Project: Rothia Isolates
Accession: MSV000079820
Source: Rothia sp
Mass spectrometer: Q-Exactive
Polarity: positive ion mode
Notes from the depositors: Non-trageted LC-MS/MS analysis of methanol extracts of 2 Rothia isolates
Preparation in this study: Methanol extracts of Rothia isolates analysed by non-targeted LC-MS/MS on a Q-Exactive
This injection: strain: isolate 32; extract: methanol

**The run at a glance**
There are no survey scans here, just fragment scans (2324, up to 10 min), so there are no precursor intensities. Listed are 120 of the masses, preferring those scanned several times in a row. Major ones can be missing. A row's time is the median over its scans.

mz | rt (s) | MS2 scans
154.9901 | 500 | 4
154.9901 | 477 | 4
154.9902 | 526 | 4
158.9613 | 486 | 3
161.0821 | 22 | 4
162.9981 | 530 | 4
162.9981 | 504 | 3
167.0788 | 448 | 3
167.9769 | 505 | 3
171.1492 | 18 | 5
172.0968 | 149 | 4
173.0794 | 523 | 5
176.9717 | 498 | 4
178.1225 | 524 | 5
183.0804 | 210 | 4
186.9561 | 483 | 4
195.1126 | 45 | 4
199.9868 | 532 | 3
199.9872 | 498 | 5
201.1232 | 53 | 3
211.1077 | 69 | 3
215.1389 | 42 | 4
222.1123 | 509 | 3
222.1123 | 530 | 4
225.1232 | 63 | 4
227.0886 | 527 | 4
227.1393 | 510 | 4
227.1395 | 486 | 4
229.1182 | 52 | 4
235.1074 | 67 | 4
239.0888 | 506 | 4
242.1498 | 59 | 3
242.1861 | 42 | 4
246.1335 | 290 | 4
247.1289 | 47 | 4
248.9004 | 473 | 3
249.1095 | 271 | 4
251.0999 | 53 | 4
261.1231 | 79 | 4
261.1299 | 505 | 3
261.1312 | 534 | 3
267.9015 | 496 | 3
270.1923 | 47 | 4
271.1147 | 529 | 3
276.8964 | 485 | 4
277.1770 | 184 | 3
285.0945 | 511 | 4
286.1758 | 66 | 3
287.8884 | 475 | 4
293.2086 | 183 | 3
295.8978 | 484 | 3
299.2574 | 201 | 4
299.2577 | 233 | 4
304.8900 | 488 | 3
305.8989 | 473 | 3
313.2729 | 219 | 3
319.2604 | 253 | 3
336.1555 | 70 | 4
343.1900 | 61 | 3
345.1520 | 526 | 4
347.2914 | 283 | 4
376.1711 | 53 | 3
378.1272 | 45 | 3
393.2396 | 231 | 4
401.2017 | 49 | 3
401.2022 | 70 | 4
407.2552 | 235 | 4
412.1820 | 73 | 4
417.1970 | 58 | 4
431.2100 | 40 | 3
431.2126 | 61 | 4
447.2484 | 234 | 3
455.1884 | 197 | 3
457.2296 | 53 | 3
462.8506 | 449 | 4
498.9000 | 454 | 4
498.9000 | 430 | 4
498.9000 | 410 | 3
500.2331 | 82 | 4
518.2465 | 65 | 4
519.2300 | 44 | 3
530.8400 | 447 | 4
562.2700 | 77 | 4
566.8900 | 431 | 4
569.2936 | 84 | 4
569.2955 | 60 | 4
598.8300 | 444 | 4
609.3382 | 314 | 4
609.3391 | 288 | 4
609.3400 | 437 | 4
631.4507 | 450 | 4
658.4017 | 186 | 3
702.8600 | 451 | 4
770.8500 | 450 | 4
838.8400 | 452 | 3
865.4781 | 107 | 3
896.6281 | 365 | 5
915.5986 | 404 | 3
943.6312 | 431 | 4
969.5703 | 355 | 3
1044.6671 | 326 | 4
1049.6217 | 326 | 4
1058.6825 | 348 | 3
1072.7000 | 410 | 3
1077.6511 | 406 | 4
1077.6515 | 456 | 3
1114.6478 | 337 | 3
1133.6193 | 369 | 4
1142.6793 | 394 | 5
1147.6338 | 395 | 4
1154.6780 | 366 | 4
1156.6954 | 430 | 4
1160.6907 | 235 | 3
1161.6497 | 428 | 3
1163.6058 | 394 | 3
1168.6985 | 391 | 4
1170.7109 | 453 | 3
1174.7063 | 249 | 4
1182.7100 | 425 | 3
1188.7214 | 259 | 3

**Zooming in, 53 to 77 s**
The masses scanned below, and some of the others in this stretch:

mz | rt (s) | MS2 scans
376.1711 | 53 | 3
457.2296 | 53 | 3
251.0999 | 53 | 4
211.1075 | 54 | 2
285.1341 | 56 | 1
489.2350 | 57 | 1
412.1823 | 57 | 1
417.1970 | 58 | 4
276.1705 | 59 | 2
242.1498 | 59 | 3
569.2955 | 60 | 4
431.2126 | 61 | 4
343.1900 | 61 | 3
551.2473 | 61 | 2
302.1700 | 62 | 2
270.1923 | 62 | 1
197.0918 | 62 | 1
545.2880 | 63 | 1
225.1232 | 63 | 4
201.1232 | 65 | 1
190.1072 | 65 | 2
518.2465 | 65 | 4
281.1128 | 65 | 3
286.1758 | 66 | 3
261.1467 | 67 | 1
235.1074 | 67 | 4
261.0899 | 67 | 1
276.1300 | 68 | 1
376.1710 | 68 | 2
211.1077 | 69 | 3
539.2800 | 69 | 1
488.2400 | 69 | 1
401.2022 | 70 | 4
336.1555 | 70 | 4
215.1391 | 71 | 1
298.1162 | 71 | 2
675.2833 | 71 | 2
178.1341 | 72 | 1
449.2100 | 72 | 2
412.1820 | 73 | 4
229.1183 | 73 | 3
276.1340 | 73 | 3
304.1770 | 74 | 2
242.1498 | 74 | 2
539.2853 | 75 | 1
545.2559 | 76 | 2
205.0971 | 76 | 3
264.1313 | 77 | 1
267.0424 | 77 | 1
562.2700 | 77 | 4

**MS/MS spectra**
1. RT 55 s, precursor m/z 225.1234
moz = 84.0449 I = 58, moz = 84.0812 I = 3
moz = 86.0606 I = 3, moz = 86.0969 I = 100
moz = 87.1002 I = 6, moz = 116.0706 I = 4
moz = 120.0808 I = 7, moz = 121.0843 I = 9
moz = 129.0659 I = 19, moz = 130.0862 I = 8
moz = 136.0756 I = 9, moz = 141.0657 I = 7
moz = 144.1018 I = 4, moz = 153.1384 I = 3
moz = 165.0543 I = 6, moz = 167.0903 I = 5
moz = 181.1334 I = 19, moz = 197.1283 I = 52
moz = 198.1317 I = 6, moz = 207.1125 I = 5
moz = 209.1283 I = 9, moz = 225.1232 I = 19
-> Ion formula C11H17N2O3+; adduct and structure open. (p = 1.00).
Assigned peaks:
- 84.0449 C4H6NO+
- 86.0969 C5H12N+
- 120.0808 C8H10N+
- 129.0659 C5H9N2O2+
- 130.0862 C6H12NO2+
- 136.0756 C8H10NO+
- 141.0657 C6H9N2O2+
- 165.0543 C9H9O3+
- 181.1334 C10H17N2O+
- 197.1283 C10H17N2O2+
- 207.1125 C11H15N2O2+
- 225.1232 precursor

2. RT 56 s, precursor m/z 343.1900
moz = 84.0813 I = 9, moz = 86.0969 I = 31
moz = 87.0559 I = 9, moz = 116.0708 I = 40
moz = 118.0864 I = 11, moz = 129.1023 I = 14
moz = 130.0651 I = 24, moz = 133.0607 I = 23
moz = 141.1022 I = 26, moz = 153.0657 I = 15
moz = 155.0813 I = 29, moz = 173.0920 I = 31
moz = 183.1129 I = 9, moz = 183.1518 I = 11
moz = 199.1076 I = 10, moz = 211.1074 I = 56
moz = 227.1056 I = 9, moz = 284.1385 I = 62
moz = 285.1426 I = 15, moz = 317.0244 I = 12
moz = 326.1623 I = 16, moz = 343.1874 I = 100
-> Small ions: 155.0813 C7H11N2O2+, 153.0657 C7H9N2O2+, 141.1022 C7H13N2O+, 130.0651 C9H8N+, 129.1023 C6H13N2O+, 118.0864 C5H12NO2+, 116.0708 C5H10NO2+, 87.0559 C3H7N2O+, 86.0969 C5H12N+, 84.0813 C5H10N+.

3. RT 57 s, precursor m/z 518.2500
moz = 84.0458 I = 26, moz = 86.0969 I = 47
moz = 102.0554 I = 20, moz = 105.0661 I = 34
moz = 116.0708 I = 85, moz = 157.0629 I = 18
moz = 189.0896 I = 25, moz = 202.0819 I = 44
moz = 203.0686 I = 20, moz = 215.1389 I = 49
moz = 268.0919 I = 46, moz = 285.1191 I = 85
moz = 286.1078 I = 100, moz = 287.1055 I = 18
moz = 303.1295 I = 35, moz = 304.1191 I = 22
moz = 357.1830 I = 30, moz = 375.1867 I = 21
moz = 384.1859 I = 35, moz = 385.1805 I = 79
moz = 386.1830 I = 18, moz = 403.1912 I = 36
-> Small ions: 116.0708 C5H10NO2+, 105.0661 C3H9N2O2+, 102.0554 C4H8NO2+, 86.0969 C5H12N+.

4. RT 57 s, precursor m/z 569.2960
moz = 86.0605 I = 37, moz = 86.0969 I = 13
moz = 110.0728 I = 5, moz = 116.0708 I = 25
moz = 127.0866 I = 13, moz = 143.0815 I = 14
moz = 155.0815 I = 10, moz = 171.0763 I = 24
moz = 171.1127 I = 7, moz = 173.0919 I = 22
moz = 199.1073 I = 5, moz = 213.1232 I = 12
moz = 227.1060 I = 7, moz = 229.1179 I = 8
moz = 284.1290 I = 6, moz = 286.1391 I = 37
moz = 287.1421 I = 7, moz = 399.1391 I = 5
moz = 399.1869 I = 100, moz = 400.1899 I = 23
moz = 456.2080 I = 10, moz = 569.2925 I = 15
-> Small ions: 173.0919 C7H13N2O3+, 171.1127 C8H15N2O2+, 171.0763 C7H11N2O3+, 155.0815 C7H11N2O2+, 143.0815 C6H11N2O2+, 127.0866 C6H11N2O+, 116.0708 C5H10NO2+, 86.0969 C5H12N+, 86.0605 C4H8NO+. Tentative formulas, best first: C30H41N4O7+ 0.10.

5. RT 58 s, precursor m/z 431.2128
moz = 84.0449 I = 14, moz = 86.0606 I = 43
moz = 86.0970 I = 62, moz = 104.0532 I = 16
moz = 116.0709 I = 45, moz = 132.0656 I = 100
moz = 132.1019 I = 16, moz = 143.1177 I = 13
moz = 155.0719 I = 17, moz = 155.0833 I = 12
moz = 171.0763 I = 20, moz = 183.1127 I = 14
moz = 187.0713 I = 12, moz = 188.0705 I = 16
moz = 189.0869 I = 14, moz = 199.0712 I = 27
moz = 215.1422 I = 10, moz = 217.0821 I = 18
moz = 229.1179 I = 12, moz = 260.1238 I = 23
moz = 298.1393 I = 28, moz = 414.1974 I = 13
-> C18H31N4O8+; most likely C18H30N4O8 as [M+H]+. No structure assigned. (p = 0.98).
Assigned peaks:
- 84.0449 C4H6NO+
- 86.0606 C4H8NO+
- 86.0970 C5H12N+
- 116.0709 C5H10NO2+
- 132.0656 C5H10NO3+
- 132.1019 C6H14NO2+
- 143.1177 C7H15N2O+
- 171.0763 C7H11N2O3+
- 183.1127 C9H15N2O2+
- 187.0713 C7H11N2O4+
- 188.0705 C11H10NO2+
- 189.0869 C7H13N2O4+
- 199.0712 C8H11N2O4+
- 215.1422 C15H19O+
- 217.0821 C8H13N2O5+
- 229.1179 C10H17N2O4+
- 260.1238 C10H18N3O5+
- 298.1393 C13H20N3O5+

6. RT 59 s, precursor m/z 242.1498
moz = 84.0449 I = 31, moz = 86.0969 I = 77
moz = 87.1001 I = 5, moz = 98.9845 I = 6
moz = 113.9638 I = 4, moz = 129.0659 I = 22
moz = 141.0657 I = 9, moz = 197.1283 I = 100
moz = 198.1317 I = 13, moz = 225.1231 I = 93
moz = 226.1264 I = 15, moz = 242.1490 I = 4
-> Tentatively CC(C)CC1NC(=O)C(CCC(N)=O)NC1=O or a related isomer (C11H19N3O3, [M+H]+). (p = 0.63).
Assigned peaks:
- 84.0449 C4H6NO+
- 86.0969 C5H12N+
- 129.0659 C5H9N2O2+
- 141.0657 C6H9N2O2+
- 197.1283 C10H17N2O2+
- 225.1231 C11H17N2O3+
- 242.1490 precursor

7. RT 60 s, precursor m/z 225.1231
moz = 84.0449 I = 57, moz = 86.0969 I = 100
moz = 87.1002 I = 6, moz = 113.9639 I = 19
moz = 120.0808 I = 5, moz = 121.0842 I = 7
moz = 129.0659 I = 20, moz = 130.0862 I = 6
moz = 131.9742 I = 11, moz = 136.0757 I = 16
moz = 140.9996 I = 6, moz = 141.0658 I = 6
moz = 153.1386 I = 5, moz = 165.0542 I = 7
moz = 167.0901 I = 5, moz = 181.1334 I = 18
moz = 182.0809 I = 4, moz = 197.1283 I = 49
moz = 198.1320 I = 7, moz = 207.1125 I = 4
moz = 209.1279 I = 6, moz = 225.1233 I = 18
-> Appears at about the same time as scan 6, and the two masses fit one molecule, C11H19N3O3, as [M+H]+ there and [M+H-NH3]+ here. So this ion is probably C11H17N2O3+.
Assigned peaks:
- 84.0449 C4H6NO+
- 86.0969 C5H12N+
- 120.0808 C8H10N+
- 129.0659 C5H9N2O2+
- 130.0862 C6H12NO2+
- 136.0757 C8H10NO+
- 141.0658 C6H9N2O2+
- 153.1386 C9H17N2+
- 165.0542 C9H9O3+
- 181.1334 C10H17N2O+
- 182.0809 C9H12NO3+
- 197.1283 C10H17N2O2+
- 207.1125 C11H15N2O2+
- 225.1233 precursor

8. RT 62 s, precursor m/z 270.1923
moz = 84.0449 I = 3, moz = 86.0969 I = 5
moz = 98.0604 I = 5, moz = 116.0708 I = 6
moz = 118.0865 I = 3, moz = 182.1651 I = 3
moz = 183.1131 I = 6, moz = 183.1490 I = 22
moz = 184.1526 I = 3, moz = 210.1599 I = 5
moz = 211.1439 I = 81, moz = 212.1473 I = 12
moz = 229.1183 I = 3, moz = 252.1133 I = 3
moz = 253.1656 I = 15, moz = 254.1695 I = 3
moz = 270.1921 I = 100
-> C12H24N5O2+; most likely C12H23N5O2 as [M+H]+. No structure assigned. (p = 0.96).
Ranked candidates for C12H23N5O2 [M+H]+:
- cyclo(L-Leu-Arg), CC(C)CC1NC(=O)C(CCCNC(=N)N)NC1=O, p=0.42
- CCC(C)C1NC(=O)C(CCCNC(=N)N)NC1=O (in silico), p=0.08
- other, p=0.50
Assigned peaks:
- 84.0449 C4H6NO+
- 86.0969 C5H12N+
- 98.0604 C5H8NO+
- 116.0708 C5H10NO2+
- 183.1131 C9H15N2O2+
- 183.1490 C10H19N2O+
- 210.1599 C11H20N3O+
- 211.1439 C11H19N2O2+
- 253.1656 C12H21N4O2+
- 270.1921 precursor

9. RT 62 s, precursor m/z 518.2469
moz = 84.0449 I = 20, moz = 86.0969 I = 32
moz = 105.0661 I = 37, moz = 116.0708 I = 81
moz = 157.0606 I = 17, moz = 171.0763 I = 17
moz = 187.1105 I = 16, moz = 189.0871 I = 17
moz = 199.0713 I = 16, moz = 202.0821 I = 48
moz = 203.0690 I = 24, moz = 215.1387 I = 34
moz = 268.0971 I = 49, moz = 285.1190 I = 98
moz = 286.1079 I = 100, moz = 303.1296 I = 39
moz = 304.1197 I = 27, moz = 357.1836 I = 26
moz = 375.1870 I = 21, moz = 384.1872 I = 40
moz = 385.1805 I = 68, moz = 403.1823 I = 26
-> Small ions: 171.0763 C7H11N2O3+, 157.0606 C6H9N2O3+, 116.0708 C5H10NO2+, 105.0661 C3H9N2O2+, 86.0969 C5H12N+, 84.0449 C4H6NO+.

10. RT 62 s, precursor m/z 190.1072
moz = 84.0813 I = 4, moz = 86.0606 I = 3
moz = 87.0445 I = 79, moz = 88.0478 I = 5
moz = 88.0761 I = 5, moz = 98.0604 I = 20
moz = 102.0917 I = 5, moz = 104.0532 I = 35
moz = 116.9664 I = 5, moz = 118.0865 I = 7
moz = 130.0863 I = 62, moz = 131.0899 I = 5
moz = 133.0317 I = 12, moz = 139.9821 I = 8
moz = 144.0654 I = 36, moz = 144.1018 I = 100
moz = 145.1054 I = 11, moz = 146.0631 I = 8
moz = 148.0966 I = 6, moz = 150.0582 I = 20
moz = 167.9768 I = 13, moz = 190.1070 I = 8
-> Ion formula C8H16NO4+; adduct and structure open. (p = 1.00). Likely class: Carboxylic acids and derivatives.
Assigned peaks:
- 84.0813 C5H10N+
- 87.0445 C4H7O2+
- 88.0761 C4H10NO+
- 98.0604 C5H8NO+
- 102.0917 C5H12NO+
- 118.0865 C5H12NO2+
- 130.0863 C6H12NO2+
- 144.0654 C6H10NO3+
- 144.1018 C7H14NO2+
- 148.0966 C6H14NO3+
- 190.1070 precursor

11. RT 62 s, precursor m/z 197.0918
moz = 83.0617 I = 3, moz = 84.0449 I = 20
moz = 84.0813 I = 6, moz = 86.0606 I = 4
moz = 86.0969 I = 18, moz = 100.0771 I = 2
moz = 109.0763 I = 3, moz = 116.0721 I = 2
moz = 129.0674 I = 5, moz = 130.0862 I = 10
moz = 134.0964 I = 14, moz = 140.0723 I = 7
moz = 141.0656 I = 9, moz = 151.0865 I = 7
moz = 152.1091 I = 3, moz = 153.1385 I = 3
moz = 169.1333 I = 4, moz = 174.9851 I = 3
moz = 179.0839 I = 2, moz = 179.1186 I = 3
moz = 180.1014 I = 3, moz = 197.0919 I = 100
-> Ion formula C9H13N2O3+; adduct and structure open.

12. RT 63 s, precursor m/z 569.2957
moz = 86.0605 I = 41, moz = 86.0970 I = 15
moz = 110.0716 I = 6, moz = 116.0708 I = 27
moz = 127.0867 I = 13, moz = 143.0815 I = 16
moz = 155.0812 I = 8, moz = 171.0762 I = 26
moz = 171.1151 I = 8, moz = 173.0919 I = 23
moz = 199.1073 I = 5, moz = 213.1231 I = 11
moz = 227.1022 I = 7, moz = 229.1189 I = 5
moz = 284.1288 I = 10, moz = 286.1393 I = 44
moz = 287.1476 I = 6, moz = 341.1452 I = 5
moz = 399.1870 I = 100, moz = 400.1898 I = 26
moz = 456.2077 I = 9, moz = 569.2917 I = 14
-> Ion formula probably C25H41N6O9+. (p = 0.69). Likely class: Polypeptides.
Assigned peaks:
- 86.0605 C4H8NO+
- 86.0970 C5H12N+
- 110.0716 C5H8N3+
- 116.0708 C5H10NO2+
- 127.0867 C6H11N2O+
- 143.0815 C6H11N2O2+
- 155.0812 C7H11N2O2+
- 171.0762 C7H11N2O3+
- 173.0919 C7H13N2O3+
- 199.1073 C9H15N2O3+
- 213.1231 C10H17N2O3+
- 227.1022 C10H15N2O4+
- 284.1288 C17H18NO3+
- 286.1393 C12H20N3O5+
- 341.1452 C14H21N4O6+
- 399.1870 C17H27N4O7+
- 456.2077 C19H30N5O8+
- 569.2917 precursor

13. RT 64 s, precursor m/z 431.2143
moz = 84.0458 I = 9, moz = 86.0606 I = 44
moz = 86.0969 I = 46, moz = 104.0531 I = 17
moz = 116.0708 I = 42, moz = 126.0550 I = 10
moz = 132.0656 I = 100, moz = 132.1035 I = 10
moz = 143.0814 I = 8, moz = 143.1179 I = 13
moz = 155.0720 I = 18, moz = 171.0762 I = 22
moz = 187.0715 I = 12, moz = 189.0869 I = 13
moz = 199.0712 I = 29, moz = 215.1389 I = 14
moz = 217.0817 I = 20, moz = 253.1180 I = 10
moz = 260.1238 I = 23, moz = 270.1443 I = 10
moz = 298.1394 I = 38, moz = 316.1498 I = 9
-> C18H31N4O8+; most likely C18H30N4O8 as [M+H]+. No structure assigned. (p = 0.98).
Assigned peaks:
- 86.0606 C4H8NO+
- 86.0969 C5H12N+
- 116.0708 C5H10NO2+
- 126.0550 C6H8NO2+
- 132.0656 C5H10NO3+
- 143.0814 C6H11N2O2+
- 143.1179 C7H15N2O+
- 155.0720 C11H9N+•
- 171.0762 C7H11N2O3+
- 187.0715 C7H11N2O4+
- 189.0869 C7H13N2O4+
- 199.0712 C8H11N2O4+
- 215.1389 C10H19N2O3+
- 217.0817 C8H13N2O5+
- 253.1180 C12H17N2O4+
- 260.1238 C10H18N3O5+
- 270.1443 C12H20N3O4+
- 298.1394 C13H20N3O5+
- 316.1498 C13H22N3O6+

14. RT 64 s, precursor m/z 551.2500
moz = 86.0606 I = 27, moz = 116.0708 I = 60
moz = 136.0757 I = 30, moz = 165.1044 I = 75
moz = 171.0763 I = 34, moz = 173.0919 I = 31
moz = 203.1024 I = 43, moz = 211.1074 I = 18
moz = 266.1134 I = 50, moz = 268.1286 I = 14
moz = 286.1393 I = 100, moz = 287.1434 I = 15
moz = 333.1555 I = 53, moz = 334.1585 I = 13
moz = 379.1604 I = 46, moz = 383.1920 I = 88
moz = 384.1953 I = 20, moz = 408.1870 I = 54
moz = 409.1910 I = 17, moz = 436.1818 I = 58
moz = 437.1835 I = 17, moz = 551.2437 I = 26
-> Small ions: 173.0919 C7H13N2O3+, 171.0763 C7H11N2O3+, 136.0757 C8H10NO+, 116.0708 C5H10NO2+, 86.0606 C4H8NO+.

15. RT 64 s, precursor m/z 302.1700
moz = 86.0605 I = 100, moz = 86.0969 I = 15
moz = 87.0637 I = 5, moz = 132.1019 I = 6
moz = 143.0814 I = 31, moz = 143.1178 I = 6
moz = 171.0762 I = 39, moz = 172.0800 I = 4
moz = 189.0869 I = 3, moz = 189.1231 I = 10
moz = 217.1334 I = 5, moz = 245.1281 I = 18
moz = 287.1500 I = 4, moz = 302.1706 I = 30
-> C13H24N3O5+; most likely C13H23N3O5 as [M+H]+. No structure assigned. (p = 0.97).
Ranked candidates for C13H23N3O5 [M+H]+:
- CC(C)CC(NC(=O)CNC(=O)C1CC(O)CN1)C(=O)O (in silico), p=0.10
- CCC(C)C(NC(=O)CNC(=O)C1CC(O)CN1)C(=O)O (in silico), p=0.06
- other, p=0.84
Assigned peaks:
- 86.0605 C4H8NO+
- 86.0969 C5H12N+
- 132.1019 C6H14NO2+
- 143.0814 C6H11N2O2+
- 143.1178 C7H15N2O+
- 171.0762 C7H11N2O3+
- 189.1231 C8H17N2O3+
- 302.1706 precursor

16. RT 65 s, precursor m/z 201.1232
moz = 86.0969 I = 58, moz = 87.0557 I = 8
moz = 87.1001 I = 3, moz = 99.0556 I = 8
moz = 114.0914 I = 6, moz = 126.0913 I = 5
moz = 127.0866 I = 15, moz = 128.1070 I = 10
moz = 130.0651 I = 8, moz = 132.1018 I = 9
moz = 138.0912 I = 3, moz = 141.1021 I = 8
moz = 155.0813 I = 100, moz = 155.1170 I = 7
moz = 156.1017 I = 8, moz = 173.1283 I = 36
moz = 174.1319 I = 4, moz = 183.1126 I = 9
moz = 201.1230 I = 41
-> Ion formula C9H17N2O3+; adduct and structure open. (p = 1.00).
Assigned peaks:
- 86.0969 C5H12N+
- 87.0557 C3H7N2O+
- 99.0556 C4H7N2O+
- 114.0914 C6H12NO+
- 126.0913 C7H12NO+
- 127.0866 C6H11N2O+
- 128.1070 C7H14NO+
- 130.0651 C9H8N+
- 132.1018 C6H14NO2+
- 141.1021 C7H13N2O+
- 155.0813 C7H11N2O2+
- 155.1170 C8H15N2O+
- 156.1017 C8H14NO2+
- 173.1283 C8H17N2O2+
- 183.1126 C9H15N2O2+
- 201.1230 precursor

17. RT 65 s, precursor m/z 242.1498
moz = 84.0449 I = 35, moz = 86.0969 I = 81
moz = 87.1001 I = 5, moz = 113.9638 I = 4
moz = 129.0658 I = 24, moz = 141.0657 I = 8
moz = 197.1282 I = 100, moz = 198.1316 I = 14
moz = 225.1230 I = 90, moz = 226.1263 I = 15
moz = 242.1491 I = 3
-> Tentatively CC(C)CC1NC(=O)C(CCC(N)=O)NC1=O or a related isomer (C11H19N3O3, [M+H]+). (p = 0.63).
Assigned peaks:
- 84.0449 C4H6NO+
- 86.0969 C5H12N+
- 129.0658 C5H9N2O2+
- 141.0657 C6H9N2O2+
- 197.1282 C10H17N2O2+
- 225.1230 C11H17N2O3+
- 242.1491 precursor

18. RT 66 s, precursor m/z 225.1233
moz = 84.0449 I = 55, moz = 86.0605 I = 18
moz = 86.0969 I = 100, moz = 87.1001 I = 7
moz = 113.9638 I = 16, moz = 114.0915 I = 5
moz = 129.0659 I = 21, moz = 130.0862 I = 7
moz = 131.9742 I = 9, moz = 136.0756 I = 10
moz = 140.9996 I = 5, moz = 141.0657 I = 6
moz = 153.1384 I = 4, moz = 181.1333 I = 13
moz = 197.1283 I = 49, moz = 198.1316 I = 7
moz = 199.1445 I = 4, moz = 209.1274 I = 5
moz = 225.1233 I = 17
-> Appears at about the same time as scan 6, and together they fit one molecule, C11H19N3O3, as [M+H]+ there and [M+H-NH3]+ here. The ion is then C11H17N2O3+.
Assigned peaks:
- 84.0449 C4H6NO+
- 86.0605 C4H8NO+
- 86.0969 C5H12N+
- 114.0915 C6H12NO+
- 129.0659 C5H9N2O2+
- 130.0862 C6H12NO2+
- 136.0756 C8H10NO+
- 141.0657 C6H9N2O2+
- 181.1333 C10H17N2O+
- 197.1283 C10H17N2O2+
- 225.1233 precursor

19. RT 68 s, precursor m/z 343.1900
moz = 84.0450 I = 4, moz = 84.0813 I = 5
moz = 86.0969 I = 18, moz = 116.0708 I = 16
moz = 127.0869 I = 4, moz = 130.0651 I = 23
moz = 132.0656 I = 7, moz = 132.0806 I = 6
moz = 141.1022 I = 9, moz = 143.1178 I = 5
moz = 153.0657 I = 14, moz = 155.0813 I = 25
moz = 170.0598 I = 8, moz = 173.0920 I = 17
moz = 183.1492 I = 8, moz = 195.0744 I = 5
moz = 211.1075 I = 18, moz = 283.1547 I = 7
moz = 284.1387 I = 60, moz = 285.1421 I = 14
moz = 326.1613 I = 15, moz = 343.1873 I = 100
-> Small ions: 155.0813 C7H11N2O2+, 153.0657 C7H9N2O2+, 143.1178 C7H15N2O+, 141.1022 C7H13N2O+, 132.0806 C9H10N+, 132.0656 C5H10NO3+, 130.0651 C9H8N+, 127.0869 C6H11N2O+, 116.0708 C5H10NO2+, 86.0969 C5H12N+, 84.0813 C5H10N+, 84.0450 C4H6NO+.

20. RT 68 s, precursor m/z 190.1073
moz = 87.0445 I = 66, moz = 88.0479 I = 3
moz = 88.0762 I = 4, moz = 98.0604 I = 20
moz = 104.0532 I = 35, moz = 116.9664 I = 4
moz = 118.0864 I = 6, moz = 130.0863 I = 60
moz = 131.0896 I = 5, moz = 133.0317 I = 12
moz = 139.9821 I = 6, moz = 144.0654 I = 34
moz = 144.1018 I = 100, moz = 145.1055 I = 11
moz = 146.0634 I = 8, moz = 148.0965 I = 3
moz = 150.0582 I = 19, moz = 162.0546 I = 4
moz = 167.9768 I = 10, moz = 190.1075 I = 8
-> Ion formula C8H16NO4+; adduct and structure open. (p = 1.00).
Assigned peaks:
- 87.0445 C4H7O2+
- 98.0604 C5H8NO+
- 118.0864 C5H12NO2+
- 130.0863 C6H12NO2+
- 144.0654 C6H10NO3+
- 144.1018 C7H14NO2+
- 190.1075 precursor

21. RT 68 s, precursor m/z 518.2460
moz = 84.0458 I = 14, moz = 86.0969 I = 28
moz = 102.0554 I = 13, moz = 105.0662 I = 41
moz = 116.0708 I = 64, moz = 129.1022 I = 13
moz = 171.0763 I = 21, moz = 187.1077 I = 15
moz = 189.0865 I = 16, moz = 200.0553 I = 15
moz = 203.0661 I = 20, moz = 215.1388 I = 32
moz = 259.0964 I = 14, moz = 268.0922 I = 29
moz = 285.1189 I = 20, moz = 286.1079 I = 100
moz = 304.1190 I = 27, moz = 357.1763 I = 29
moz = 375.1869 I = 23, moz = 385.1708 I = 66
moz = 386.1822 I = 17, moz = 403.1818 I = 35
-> Small ions: 171.0763 C7H11N2O3+, 129.1022 C6H13N2O+, 116.0708 C5H10NO2+, 105.0662 C3H9N2O2+, 102.0554 C4H8NO2+, 86.0969 C5H12N+.

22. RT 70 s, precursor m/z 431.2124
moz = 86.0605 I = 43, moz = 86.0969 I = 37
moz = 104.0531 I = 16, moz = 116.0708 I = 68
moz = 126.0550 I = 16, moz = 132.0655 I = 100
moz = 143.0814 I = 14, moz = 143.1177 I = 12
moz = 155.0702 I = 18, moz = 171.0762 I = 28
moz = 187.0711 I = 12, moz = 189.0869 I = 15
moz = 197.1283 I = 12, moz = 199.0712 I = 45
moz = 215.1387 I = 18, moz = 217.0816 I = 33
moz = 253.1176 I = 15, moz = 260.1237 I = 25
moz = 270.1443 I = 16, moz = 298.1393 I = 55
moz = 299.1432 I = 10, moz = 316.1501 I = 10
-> C18H31N4O8+; most likely C18H30N4O8 as [M+H]+. No structure assigned. (p = 0.98).
Assigned peaks:
- 86.0605 C4H8NO+
- 86.0969 C5H12N+
- 116.0708 C5H10NO2+
- 126.0550 C6H8NO2+
- 132.0655 C5H10NO3+
- 143.0814 C6H11N2O2+
- 143.1177 C7H15N2O+
- 155.0702 C8H11O3+
- 171.0762 C7H11N2O3+
- 187.0711 C7H11N2O4+
- 189.0869 C7H13N2O4+
- 197.1283 C10H17N2O2+
- 199.0712 C8H11N2O4+
- 215.1387 C10H19N2O3+
- 217.0816 C8H13N2O5+
- 253.1176 C12H17N2O4+
- 260.1237 C10H18N3O5+
- 270.1443 C12H20N3O4+
- 298.1393 C13H20N3O5+
- 316.1501 C13H22N3O6+

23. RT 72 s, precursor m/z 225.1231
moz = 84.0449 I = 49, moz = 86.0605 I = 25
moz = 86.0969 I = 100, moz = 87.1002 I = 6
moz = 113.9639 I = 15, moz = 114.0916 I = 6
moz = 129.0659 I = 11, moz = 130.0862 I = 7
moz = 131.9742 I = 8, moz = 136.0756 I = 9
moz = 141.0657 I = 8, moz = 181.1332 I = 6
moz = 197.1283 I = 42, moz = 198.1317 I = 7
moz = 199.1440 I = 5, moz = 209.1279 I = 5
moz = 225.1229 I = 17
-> This mass peaks at the same time as that of scan 6, and together they fit one molecule, C11H19N3O3, as [M+H]+ there and [M+H-NH3]+ here. The ion is then C11H17N2O3+.
Assigned peaks:
- 84.0449 C4H6NO+
- 86.0605 C4H8NO+
- 86.0969 C5H12N+
- 114.0916 C6H12NO+
- 129.0659 C5H9N2O2+
- 130.0862 C6H12NO2+
- 136.0756 C8H10NO+
- 141.0657 C6H9N2O2+
- 181.1332 C10H17N2O+
- 197.1283 C10H17N2O2+
- 225.1229 precursor

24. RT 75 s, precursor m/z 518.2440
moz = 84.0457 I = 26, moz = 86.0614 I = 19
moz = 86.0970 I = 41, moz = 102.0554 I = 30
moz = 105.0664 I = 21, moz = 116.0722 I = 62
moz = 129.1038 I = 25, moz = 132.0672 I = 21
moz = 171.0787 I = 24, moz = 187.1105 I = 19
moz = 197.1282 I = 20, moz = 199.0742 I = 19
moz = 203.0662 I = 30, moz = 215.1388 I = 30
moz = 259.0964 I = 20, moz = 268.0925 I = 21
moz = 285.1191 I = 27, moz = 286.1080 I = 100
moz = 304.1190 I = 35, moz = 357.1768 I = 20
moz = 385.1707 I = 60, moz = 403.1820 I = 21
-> Small ions: 105.0664 C3H9N2O2+, 102.0554 C4H8NO2+, 86.0970 C5H12N+.

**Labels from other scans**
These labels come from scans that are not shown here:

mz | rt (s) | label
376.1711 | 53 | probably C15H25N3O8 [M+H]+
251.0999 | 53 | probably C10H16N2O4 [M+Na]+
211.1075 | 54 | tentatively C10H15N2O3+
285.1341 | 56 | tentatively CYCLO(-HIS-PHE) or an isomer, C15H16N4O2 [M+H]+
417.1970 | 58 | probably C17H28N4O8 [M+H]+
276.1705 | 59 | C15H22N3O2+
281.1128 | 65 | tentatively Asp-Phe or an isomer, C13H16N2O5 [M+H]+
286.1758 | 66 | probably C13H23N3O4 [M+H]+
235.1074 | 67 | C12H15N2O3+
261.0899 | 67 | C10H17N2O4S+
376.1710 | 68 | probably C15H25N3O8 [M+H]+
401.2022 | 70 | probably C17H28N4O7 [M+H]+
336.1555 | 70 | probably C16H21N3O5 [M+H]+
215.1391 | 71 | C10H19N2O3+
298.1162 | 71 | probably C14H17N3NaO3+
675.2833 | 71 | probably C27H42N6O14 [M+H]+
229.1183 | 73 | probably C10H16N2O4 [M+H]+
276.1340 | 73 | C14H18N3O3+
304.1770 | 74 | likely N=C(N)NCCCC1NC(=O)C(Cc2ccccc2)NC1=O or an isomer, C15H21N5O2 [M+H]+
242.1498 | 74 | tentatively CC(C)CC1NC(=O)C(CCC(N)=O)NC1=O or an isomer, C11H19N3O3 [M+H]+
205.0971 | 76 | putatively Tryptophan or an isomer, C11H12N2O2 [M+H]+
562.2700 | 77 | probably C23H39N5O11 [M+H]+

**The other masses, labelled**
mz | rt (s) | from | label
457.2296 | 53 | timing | probably [2M+H]+ of the molecule that gives 251.0999 (C10H16N2O4)
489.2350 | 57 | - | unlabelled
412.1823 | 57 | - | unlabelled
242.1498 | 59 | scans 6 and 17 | tentatively CC(C)CC1NC(=O)C(CCC(N)=O)NC1=O or an isomer, C11H19N3O3 [M+H]+
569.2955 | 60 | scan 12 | tentatively C25H41N6O9+
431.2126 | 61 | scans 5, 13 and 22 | probably C18H30N4O8 [M+H]+
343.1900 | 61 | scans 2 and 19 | unlabelled
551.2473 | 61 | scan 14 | unlabelled
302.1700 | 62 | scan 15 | probably C13H23N3O5 [M+H]+
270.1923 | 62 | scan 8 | probably C12H23N5O2 [M+H]+
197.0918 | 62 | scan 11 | probably C9H13N2O3+
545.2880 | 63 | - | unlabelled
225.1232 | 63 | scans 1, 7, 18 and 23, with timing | probably [M+H-NH3]+ of the molecule that gives 242.1498 (tentatively CC(C)CC1NC(=O)C(CCC(N)=O)NC1=O or an isomer)
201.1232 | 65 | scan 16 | C9H17N2O3+
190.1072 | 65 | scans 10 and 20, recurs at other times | C8H16NO4+ (perhaps background, or a peak's tail)
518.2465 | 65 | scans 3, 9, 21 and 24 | unlabelled
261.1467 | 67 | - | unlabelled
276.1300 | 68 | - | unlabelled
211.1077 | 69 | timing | probably [M+H-H2O]+ of the molecule that gives 229.1183 (C10H16N2O4)
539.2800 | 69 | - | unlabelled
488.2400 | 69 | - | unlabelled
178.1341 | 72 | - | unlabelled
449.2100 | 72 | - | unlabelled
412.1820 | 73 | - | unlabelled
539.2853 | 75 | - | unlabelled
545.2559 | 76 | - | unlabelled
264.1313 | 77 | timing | probably [M+Na]+ of the molecule that gives 242.1498 (tentatively CC(C)CC1NC(=O)C(CCC(N)=O)NC1=O or an isomer)
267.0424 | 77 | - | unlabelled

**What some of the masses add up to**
- At 53 s, 2 masses probably come from one molecule, C10H16N2O4: 251.0999 [M+Na]+ and 457.2296 [2M+H]+.
- At 59 s, 2 masses probably come from one molecule, tentatively CC(C)CC1NC(=O)C(CCC(N)=O)NC1=O or an isomer (C11H19N3O3): 242.1498 [M+H]+ and 225.1232 [M+H-NH3]+.
- At 73 s, 2 masses probably come from one molecule, C10H16N2O4: 229.1183 [M+H]+ and 211.1077 [M+H-H2O]+.
- At 74 s, 2 masses probably come from one molecule, tentatively CC(C)CC1NC(=O)C(CCC(N)=O)NC1=O or an isomer (C11H19N3O3): 242.1498 [M+H]+ and 264.1313 [M+Na]+.